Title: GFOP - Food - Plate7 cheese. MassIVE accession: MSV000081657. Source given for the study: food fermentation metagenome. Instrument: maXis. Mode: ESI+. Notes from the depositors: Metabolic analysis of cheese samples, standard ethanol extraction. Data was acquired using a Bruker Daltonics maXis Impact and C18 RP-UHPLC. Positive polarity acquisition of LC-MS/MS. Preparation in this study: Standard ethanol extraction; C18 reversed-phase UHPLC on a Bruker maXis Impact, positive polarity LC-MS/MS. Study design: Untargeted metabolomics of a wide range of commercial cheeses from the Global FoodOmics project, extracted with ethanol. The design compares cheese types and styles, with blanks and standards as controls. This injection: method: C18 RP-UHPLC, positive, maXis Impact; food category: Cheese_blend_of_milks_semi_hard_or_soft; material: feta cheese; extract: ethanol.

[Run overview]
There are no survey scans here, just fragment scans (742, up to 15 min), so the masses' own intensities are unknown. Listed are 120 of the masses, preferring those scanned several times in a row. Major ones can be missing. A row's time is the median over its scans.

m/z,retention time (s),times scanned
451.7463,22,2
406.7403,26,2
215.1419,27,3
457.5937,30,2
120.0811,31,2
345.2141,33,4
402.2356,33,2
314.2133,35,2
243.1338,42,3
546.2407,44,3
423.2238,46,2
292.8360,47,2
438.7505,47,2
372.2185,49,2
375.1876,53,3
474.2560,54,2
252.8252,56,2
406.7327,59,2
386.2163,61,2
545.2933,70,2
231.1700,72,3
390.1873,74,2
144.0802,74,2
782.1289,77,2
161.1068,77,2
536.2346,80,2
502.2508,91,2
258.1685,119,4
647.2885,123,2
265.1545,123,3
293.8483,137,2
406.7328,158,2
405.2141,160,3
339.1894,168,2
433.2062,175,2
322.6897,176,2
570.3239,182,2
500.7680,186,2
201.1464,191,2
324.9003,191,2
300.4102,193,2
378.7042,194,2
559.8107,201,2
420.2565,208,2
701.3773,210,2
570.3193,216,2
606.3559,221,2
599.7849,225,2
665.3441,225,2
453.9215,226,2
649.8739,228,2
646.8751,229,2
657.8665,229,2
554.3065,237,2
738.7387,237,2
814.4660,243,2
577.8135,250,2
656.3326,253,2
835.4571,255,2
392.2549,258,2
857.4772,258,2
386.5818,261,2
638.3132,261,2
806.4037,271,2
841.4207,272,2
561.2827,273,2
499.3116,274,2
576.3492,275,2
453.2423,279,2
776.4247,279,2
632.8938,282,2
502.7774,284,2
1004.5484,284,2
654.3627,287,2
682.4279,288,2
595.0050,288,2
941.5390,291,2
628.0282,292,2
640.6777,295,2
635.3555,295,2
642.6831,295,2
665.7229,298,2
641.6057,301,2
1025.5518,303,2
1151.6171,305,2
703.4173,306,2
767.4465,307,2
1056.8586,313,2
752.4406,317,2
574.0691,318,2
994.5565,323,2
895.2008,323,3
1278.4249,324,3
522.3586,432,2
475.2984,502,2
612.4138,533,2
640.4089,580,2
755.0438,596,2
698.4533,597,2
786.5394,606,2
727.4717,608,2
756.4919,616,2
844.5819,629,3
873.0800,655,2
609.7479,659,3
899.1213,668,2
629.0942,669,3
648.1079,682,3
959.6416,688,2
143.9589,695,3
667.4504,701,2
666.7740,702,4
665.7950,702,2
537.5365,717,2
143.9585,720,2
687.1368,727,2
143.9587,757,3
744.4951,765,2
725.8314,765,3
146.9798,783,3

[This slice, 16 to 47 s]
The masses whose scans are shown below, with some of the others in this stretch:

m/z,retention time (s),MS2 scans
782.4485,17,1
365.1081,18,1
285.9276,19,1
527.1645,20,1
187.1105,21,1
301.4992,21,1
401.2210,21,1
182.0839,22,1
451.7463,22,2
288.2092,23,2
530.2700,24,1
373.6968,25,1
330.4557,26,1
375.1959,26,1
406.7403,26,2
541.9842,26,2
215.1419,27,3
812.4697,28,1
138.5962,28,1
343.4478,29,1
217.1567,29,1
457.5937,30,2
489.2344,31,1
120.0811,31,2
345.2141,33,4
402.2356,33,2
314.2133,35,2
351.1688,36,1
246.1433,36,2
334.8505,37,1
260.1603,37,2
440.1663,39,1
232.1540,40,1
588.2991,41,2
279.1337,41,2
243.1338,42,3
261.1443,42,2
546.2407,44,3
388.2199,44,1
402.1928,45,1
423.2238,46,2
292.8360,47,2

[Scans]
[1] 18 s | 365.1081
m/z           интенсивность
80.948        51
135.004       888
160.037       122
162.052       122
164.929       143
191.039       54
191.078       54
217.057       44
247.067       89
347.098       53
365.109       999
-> Tentative formulas, best first: C11H23N2NaO8P+ 0.13.

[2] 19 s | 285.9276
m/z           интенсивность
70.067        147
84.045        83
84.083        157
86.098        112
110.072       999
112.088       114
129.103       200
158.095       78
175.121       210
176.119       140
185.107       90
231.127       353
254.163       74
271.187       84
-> Fragments with one fitting formula: 84.045 C4H6NO+.

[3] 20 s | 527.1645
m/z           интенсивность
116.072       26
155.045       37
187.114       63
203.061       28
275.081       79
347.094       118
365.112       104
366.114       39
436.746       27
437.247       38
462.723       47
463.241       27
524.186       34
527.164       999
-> Losses from the precursor: C6H10O5 to 365.112, C12H20O10 to 203.061.

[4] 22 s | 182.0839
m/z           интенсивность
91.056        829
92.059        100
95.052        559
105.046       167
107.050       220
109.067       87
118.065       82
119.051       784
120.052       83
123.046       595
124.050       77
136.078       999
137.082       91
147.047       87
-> Losses from the precursor: CH2O2 to 136.078.

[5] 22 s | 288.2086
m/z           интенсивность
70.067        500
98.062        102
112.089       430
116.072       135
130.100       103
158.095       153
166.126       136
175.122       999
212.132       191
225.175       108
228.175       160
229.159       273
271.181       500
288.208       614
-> Losses from the precursor: NH3 to 271.181.

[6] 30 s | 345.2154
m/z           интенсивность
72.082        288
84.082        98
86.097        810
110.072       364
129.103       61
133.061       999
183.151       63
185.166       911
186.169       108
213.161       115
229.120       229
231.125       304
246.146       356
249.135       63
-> C15H29N4O5+; most likely C15H28N4O5 as [M+H]+. No structure assigned. Likely class: Polypeptides.
Candidates for C15H28N4O5 [M+H]+, with the chance of each: Val-Leu-Asn, CC(C)CC(NC(=O)C(N)C(C)C)C(=O)NC(CC(N)=O)C(=O)O 21%; Val-Ile-Asn, CCC(C)C(NC(=O)C(N)C(C)C)C(=O)NC(CC(N)=O)C(=O)O 8%; something else 71%
Peak formulas, by exact mass: 110.072 C5H8N3+; 129.103 C6H13N2O+; 133.061 C4H9N2O3+; 229.120 C13H15N3O+•; 231.125 C14H17NO2+•; 249.135 C12H17N4O2+

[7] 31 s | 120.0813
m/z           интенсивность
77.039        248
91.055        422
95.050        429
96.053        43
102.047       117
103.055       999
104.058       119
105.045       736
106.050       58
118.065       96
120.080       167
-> Losses from the precursor: NH3 to 103.055. Fragments with one fitting formula: 118.065 C8H8N+, 103.055 C8H7+, 77.039 C6H5+.

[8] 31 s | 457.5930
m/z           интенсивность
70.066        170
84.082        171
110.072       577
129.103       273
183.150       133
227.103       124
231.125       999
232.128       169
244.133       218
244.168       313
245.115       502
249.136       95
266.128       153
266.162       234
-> Fragments with one fitting formula: 129.103 C6H13N2O+.

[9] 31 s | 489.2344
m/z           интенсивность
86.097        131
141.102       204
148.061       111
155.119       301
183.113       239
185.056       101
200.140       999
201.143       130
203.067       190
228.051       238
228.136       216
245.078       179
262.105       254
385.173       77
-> Fragments with one fitting formula: 141.102 C7H13N2O+, 86.097 C5H12N+.

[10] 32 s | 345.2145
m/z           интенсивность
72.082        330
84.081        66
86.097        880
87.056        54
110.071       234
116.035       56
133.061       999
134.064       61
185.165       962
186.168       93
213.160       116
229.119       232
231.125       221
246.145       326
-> C15H29N4O5+; most likely C15H28N4O5 as [M+H]+. No structure assigned. Likely class: Polypeptides.
Candidates for C15H28N4O5 [M+H]+, with the chance of each: Val-Leu-Asn, CC(C)CC(NC(=O)C(N)C(C)C)C(=O)NC(CC(N)=O)C(=O)O 21%; Val-Ile-Asn, CCC(C)C(NC(=O)C(N)C(C)C)C(=O)NC(CC(N)=O)C(=O)O 8%; something else 71%
Peak formulas, by exact mass: 84.081 C5H10N+; 86.097 C5H12N+; 87.056 C3H7N2O+; 110.071 C5H8N3+; 116.035 C4H6NO3+; 133.061 C4H9N2O3+; 185.165 C10H21N2O+; 213.160 C11H21N2O2+; 229.119 C10H17N2O4+; 246.145 C10H20N3O4+ loss of C5H9NO

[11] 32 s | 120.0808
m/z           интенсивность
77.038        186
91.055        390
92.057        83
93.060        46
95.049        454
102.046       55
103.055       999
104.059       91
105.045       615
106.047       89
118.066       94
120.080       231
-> Ion formula C8H10N+; adduct and structure open.
Peak formulas, by exact mass: 77.038 C6H5+ loss of C2H5N; 91.055 C7H7+ loss of CH3N; 103.055 C8H7+ loss of NH3; 120.080 precursor

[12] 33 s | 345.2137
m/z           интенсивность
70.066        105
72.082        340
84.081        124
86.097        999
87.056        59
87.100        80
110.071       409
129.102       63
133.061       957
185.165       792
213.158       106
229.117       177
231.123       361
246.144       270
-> C15H29N4O5+; most likely C15H28N4O5 as [M+H]+. No structure assigned. Likely class: Polypeptides.
Candidates for C15H28N4O5 [M+H]+, with the chance of each: Val-Leu-Asn, CC(C)CC(NC(=O)C(N)C(C)C)C(=O)NC(CC(N)=O)C(=O)O 21%; Val-Ile-Asn, CCC(C)C(NC(=O)C(N)C(C)C)C(=O)NC(CC(N)=O)C(=O)O 8%; something else 71%
Peak formulas, by exact mass: 84.081 C5H10N+; 86.097 C5H12N+; 87.056 C3H7N2O+; 110.071 C5H8N3+; 129.102 C6H13N2O+; 133.061 C4H9N2O3+; 185.165 C10H21N2O+; 213.158 C11H21N2O2+; 229.117 C10H17N2O4+; 246.144 C10H20N3O4+ loss of C5H9NO

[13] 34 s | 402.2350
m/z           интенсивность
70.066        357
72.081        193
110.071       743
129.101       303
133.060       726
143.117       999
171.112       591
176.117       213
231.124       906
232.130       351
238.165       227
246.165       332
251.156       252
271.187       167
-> C17H32N5O6+; most likely C17H31N5O6 as [M+H]+. No structure assigned.
Peak formulas, by exact mass: 72.081 C4H10N+; 110.071 C5H8N3+; 129.101 C6H13N2O+; 133.060 C4H9N2O3+; 143.117 C7H15N2O+; 171.112 C8H15N2O2+; 176.117 C10H14N3+; 231.124 C14H17NO2+•

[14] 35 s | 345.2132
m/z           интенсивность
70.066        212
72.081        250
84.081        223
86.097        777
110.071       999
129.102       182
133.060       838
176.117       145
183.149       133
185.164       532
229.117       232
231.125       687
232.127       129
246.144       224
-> Fragments with one fitting formula: 86.097 C5H12N+, 84.081 C5H10N+, 72.081 C4H10N+. Often a marker: 86.097 (leucine or isoleucine immonium), 84.081 (lysine or pipecolate immonium); isomers are possible. Tentative formulas, best first: C15H29N4O5+ 0.17.

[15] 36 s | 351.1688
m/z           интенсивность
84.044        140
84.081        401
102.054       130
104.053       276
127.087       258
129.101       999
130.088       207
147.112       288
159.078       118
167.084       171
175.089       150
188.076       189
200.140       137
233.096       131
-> Fragments with one fitting formula: 147.112 C6H15N2O2+, 127.087 C6H11N2O+, 84.081 C5H10N+, 84.044 C4H6NO+. Often a marker: 84.081 (lysine or pipecolate immonium); isomers are possible.

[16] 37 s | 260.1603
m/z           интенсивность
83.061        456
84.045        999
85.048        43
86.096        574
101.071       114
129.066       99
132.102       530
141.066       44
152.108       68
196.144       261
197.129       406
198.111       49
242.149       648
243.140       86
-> [M+H]+ of C11H21N3O4; a weak lead is Gln-Leu, CC(C)CC(NC(=O)C(N)CCC(N)=O)C(=O)O or something close to it. Likely class: Carboxylic acids and derivatives.
Peak formulas, by exact mass: 83.061 C4H7N2+; 84.045 C4H6NO+; 86.096 C5H12N+; 101.071 C4H9N2O+; 129.066 C5H9N2O2+; 132.102 C6H14NO2+; 141.066 C6H9N2O2+; 196.144 C10H18N3O+ loss of CH2O2 + H2O; 197.129 C10H17N2O2+ loss of CH5NO2; 198.111 C10H16NO3+ loss of CH6N2O; 242.149 C11H20N3O3+ loss of H2O

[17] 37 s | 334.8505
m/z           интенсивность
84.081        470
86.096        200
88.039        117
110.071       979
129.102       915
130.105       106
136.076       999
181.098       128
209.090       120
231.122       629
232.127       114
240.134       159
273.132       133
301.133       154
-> Fragments with one fitting formula: 110.071 C5H8N3+, 88.039 C3H6NO2+, 86.096 C5H12N+, 84.081 C5H10N+. Often a marker: 110.071 (histidine immonium), 86.096 (leucine or isoleucine immonium), 84.081 (lysine or pipecolate immonium); isomers are possible.

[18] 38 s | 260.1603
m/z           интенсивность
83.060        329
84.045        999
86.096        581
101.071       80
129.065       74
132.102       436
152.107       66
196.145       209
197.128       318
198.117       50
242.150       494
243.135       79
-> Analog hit: gamma-Glutamylleucine | CC(C)CC(N=C(O)CCC(N)C(=O)O)C(=O)O | [M+H]+ | delta -0.9840 | +HN -O. (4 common, 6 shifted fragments) Formula C11H21N3O4, [M+H]+. The link is tentative.
Peak formulas, by exact mass: 83.060 C4H7N2+; 84.045 C4H6NO+; 86.096 C5H12N+; 101.071 C4H9N2O+; 129.065 C5H9N2O2+; 132.102 C6H14NO2+; 152.107 C9H14NO+; 197.128 C10H17N2O2+ loss of CH5NO2; 242.150 C11H20N3O3+ loss of H2O

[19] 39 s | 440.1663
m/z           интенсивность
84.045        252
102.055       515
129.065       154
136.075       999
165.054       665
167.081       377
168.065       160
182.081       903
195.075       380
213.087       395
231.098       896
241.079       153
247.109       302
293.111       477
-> [M+H]+ of C19H25N3O9; a weak lead is Glu-Glu-Tyr, NC(CCC(=O)O)C(=O)NC(CCC(=O)O)C(=O)NC(Cc1ccc(O)cc1)C(=O)O or something close to it.
Peak formulas, by exact mass: 84.045 C4H6NO+; 102.055 C4H8NO2+; 129.065 C5H9N2O2+; 136.075 C8H10NO+; 165.054 C9H9O3+; 167.081 C8H11N2O2+; 168.065 C8H10NO3+; 182.081 C9H12NO3+; 195.075 C9H11N2O3+; 213.087 C9H13N2O4+; 231.098 C9H15N2O5+; 247.109 C13H15N2O3+; 293.111 C14H17N2O5+

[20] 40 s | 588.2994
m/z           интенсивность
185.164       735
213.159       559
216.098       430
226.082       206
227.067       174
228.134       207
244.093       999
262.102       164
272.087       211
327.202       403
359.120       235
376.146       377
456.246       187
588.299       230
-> C24H42N7O10+; most likely C24H41N7O10 as [M+H]+. No structure assigned. Likely class: Carboxylic acids and derivatives.
Peak formulas, by exact mass: 185.164 C10H21N2O+; 213.159 C11H21N2O2+; 226.082 C9H12N3O4+; 228.134 C10H18N3O3+; 262.102 C9H16N3O6+; 272.087 C10H14N3O6+; 359.120 C13H19N4O8+; 376.146 C13H22N5O8+; 456.246 C20H34N5O7+; 588.299 precursor

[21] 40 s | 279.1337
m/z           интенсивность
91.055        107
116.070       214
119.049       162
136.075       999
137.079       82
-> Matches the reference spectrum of tyrosyl-proline. Formula C14H18N2O4, ion [M+H]+, structure NC(Cc1ccc(O)cc1)C(=O)N1CCCC1C(=O)O. Class: Organic acids and derivatives > Carboxylic acids and derivatives.
Peak formulas, by exact mass: 91.055 C7H7+ benzyl/tropylium; 116.070 C5H10NO2+ (*N1CCCC1C(=O)O); 119.049 C8H7O+; 136.075 C8H10NO+ tyrosine immonium

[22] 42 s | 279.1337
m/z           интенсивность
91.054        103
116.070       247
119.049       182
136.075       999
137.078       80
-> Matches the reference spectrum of tyrosyl-proline. Formula C14H18N2O4, ion [M+H]+, structure NC(Cc1ccc(O)cc1)C(=O)N1CCCC1C(=O)O. Compound class: Organic acids and derivatives / Carboxylic acids and derivatives.
Peak formulas, by exact mass: 91.054 C7H7+ benzyl/tropylium; 116.070 C5H10NO2+ (*N1CCCC1C(=O)O); 119.049 C8H7O+; 136.075 C8H10NO+ tyrosine immonium

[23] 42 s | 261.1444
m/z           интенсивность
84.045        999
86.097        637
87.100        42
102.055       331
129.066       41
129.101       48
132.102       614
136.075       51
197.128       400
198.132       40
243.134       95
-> C11H21N2O5+; most likely C11H20N2O5 as [M+H]+. No structure assigned. Likely class: Carboxylic acids and derivatives.
Candidates for C11H20N2O5 [M+H]+, with the chance of each: Glu-Leu, CC(C)CC(NC(=O)C(N)CCC(=O)O)C(=O)O 50%; glutamylisoleucine, CCC(C)C(NC(=O)C(N)CCC(=O)O)C(=O)O 4%; something else 46%
Peak formulas, by exact mass: 84.045 C4H6NO+; 86.097 C5H12N+; 102.055 C4H8NO2+; 129.066 C5H9N2O2+; 129.101 C6H13N2O+; 132.102 C6H14NO2+; 136.075 C8H10NO+; 197.128 C10H17N2O2+ loss of CH2O2 + H2O; 243.134 C11H19N2O4+ loss of H2O

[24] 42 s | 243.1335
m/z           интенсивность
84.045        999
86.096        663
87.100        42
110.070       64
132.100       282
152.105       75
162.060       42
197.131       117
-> Appears at about the same time as scan 16, and the two masses fit one molecule, C11H21N3O4, as [M+H]+ there and [M+H-NH3]+ here. So this ion is probably C11H19N2O4+.
Peak formulas, by exact mass: 84.045 C4H6NO+; 86.096 C5H12N+

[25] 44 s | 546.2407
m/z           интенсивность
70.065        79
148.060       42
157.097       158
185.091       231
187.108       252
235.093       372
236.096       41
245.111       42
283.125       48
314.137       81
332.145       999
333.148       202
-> C22H36N5O11+; most likely C22H35N5O11 as [M+H]+. No structure assigned. Likely class: Polypeptides.
Candidates for C22H35N5O11 [M+H]+, with the chance of each: CC(C)C(NC(=O)C(N)CC(=O)O)C(=O)N1CCCC1C(=O)NC(CO)C(=O)NC(CCC(=O)O)C(=O)O (in silico) 22%; something else 78%
Peak formulas, by exact mass: 70.065 C4H8N+; 148.060 C5H10NO4+; 157.097 C7H13N2O2+; 185.091 C8H13N2O3+; 187.108 C8H15N2O3+; 235.093 C8H15N2O6+; 283.125 C8H19N4O7+; 332.145 C13H22N3O7+

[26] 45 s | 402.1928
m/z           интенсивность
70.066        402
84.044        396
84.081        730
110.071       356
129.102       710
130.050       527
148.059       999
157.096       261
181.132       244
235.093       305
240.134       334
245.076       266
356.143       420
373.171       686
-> Fragments with one fitting formula: 130.050 C5H8NO3+, 129.102 C6H13N2O+, 84.081 C5H10N+, 84.044 C4H6NO+. Often a marker: 84.081 (lysine or pipecolate immonium), 84.044 (glutamate or glutamine fragment); isomers are possible.

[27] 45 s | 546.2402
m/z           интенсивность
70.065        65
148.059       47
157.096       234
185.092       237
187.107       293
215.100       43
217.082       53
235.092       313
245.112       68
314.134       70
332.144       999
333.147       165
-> C22H36N5O11+; most likely C22H35N5O11 as [M+H]+. No structure assigned. Likely class: Polypeptides.
Candidates for C22H35N5O11 [M+H]+, with the chance of each: CC(C)C(NC(=O)C(N)CC(=O)O)C(=O)N1CCCC1C(=O)NC(CO)C(=O)NC(CCC(=O)O)C(=O)O (in silico) 22%; something else 78%
Peak formulas, by exact mass: 70.065 C4H8N+; 148.059 C5H10NO4+; 157.096 C7H13N2O2+; 185.092 C8H13N2O3+; 187.107 C8H15N2O3+; 217.082 C8H13N2O5+; 235.092 C8H15N2O6+; 245.112 C10H17N2O5+; 314.134 C13H20N3O6+; 332.144 C13H22N3O7+

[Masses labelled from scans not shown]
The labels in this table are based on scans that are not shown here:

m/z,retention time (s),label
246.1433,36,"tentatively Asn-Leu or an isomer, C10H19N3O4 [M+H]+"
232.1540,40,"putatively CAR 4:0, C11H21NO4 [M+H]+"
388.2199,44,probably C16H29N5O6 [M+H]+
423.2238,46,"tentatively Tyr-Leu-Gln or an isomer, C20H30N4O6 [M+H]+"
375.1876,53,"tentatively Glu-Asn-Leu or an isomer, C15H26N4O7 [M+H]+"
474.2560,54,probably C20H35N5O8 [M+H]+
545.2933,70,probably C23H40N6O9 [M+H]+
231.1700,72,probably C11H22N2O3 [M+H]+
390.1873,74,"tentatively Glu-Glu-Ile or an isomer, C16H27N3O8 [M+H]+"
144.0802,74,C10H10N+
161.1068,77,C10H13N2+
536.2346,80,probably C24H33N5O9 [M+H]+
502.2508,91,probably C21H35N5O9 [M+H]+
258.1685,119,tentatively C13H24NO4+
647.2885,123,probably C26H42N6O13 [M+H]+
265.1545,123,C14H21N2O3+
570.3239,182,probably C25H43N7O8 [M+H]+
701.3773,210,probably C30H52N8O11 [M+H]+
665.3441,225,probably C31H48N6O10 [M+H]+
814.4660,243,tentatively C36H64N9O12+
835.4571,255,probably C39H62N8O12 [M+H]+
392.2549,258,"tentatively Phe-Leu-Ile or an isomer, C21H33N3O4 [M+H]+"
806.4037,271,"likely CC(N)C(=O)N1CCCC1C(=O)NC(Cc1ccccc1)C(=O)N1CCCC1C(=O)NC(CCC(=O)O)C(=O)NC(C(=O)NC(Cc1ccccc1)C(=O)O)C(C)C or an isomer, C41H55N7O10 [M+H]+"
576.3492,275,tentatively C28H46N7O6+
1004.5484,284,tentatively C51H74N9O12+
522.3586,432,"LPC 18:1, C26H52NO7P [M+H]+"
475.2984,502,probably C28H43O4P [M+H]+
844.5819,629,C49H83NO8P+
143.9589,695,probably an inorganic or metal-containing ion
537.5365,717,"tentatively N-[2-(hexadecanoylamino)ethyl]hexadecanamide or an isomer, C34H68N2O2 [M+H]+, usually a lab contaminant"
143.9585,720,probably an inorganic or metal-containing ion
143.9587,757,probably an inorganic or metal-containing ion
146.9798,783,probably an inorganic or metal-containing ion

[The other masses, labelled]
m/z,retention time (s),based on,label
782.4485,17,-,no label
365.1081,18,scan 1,no label
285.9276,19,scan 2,no label
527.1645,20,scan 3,no label
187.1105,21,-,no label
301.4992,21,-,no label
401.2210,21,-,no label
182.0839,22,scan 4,no label
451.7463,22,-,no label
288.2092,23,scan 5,no label
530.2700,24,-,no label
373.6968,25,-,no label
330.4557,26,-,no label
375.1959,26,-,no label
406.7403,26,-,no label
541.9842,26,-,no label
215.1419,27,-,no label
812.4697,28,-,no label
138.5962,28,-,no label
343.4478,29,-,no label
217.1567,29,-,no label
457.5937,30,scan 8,no label
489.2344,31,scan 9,no label
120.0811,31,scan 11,C8H10N+
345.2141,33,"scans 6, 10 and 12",probably C15H28N4O5 [M+H]+
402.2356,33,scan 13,probably C17H31N5O6 [M+H]+
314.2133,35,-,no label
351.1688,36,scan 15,no label
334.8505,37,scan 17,no label
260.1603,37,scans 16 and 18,"tentatively Gln-Leu or an isomer, C11H21N3O4 [M+H]+"
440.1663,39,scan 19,"tentatively Glu-Glu-Tyr or an isomer, C19H25N3O9 [M+H]+"
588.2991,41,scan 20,probably C24H41N7O10 [M+H]+
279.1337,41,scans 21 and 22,"putatively tyrosyl-proline, C14H18N2O4 [M+H]+"
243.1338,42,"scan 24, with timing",probably [M+H-NH3]+ of the molecule that gives 260.1603 (tentatively Gln-Leu or an isomer)
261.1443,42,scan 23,probably C11H20N2O5 [M+H]+
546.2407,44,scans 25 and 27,probably C22H35N5O11 [M+H]+
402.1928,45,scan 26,no label
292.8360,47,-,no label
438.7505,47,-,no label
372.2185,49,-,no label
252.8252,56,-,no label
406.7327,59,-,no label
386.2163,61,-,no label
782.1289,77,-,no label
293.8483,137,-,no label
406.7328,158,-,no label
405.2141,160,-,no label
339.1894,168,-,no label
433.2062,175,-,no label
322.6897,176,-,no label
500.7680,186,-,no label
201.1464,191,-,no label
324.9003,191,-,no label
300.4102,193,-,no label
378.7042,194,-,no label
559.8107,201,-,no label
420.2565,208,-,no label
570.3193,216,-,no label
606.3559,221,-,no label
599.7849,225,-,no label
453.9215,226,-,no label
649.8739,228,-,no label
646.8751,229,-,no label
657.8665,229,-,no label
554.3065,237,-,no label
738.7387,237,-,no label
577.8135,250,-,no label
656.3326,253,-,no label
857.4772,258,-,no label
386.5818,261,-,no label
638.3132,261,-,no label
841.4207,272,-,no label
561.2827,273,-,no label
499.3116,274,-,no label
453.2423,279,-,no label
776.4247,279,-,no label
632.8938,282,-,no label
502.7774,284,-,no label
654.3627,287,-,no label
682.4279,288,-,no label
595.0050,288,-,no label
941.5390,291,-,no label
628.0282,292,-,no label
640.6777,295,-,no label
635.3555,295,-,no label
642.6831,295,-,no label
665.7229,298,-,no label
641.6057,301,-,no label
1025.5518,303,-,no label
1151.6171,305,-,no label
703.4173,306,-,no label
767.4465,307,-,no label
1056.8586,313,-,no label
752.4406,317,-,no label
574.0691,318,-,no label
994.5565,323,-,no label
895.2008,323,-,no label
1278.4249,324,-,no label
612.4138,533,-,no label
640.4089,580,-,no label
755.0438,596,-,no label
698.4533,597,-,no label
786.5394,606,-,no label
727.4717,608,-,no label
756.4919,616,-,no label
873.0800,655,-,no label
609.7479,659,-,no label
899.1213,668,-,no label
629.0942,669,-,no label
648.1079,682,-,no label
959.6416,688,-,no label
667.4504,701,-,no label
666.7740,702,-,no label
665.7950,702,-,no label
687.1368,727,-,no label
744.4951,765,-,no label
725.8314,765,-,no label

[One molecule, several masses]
- At 37 s, 2 masses probably come from one molecule, tentatively Gln-Leu or an isomer (C11H21N3O4): 260.1603 [M+H]+ and 243.1338 [M+H-NH3]+.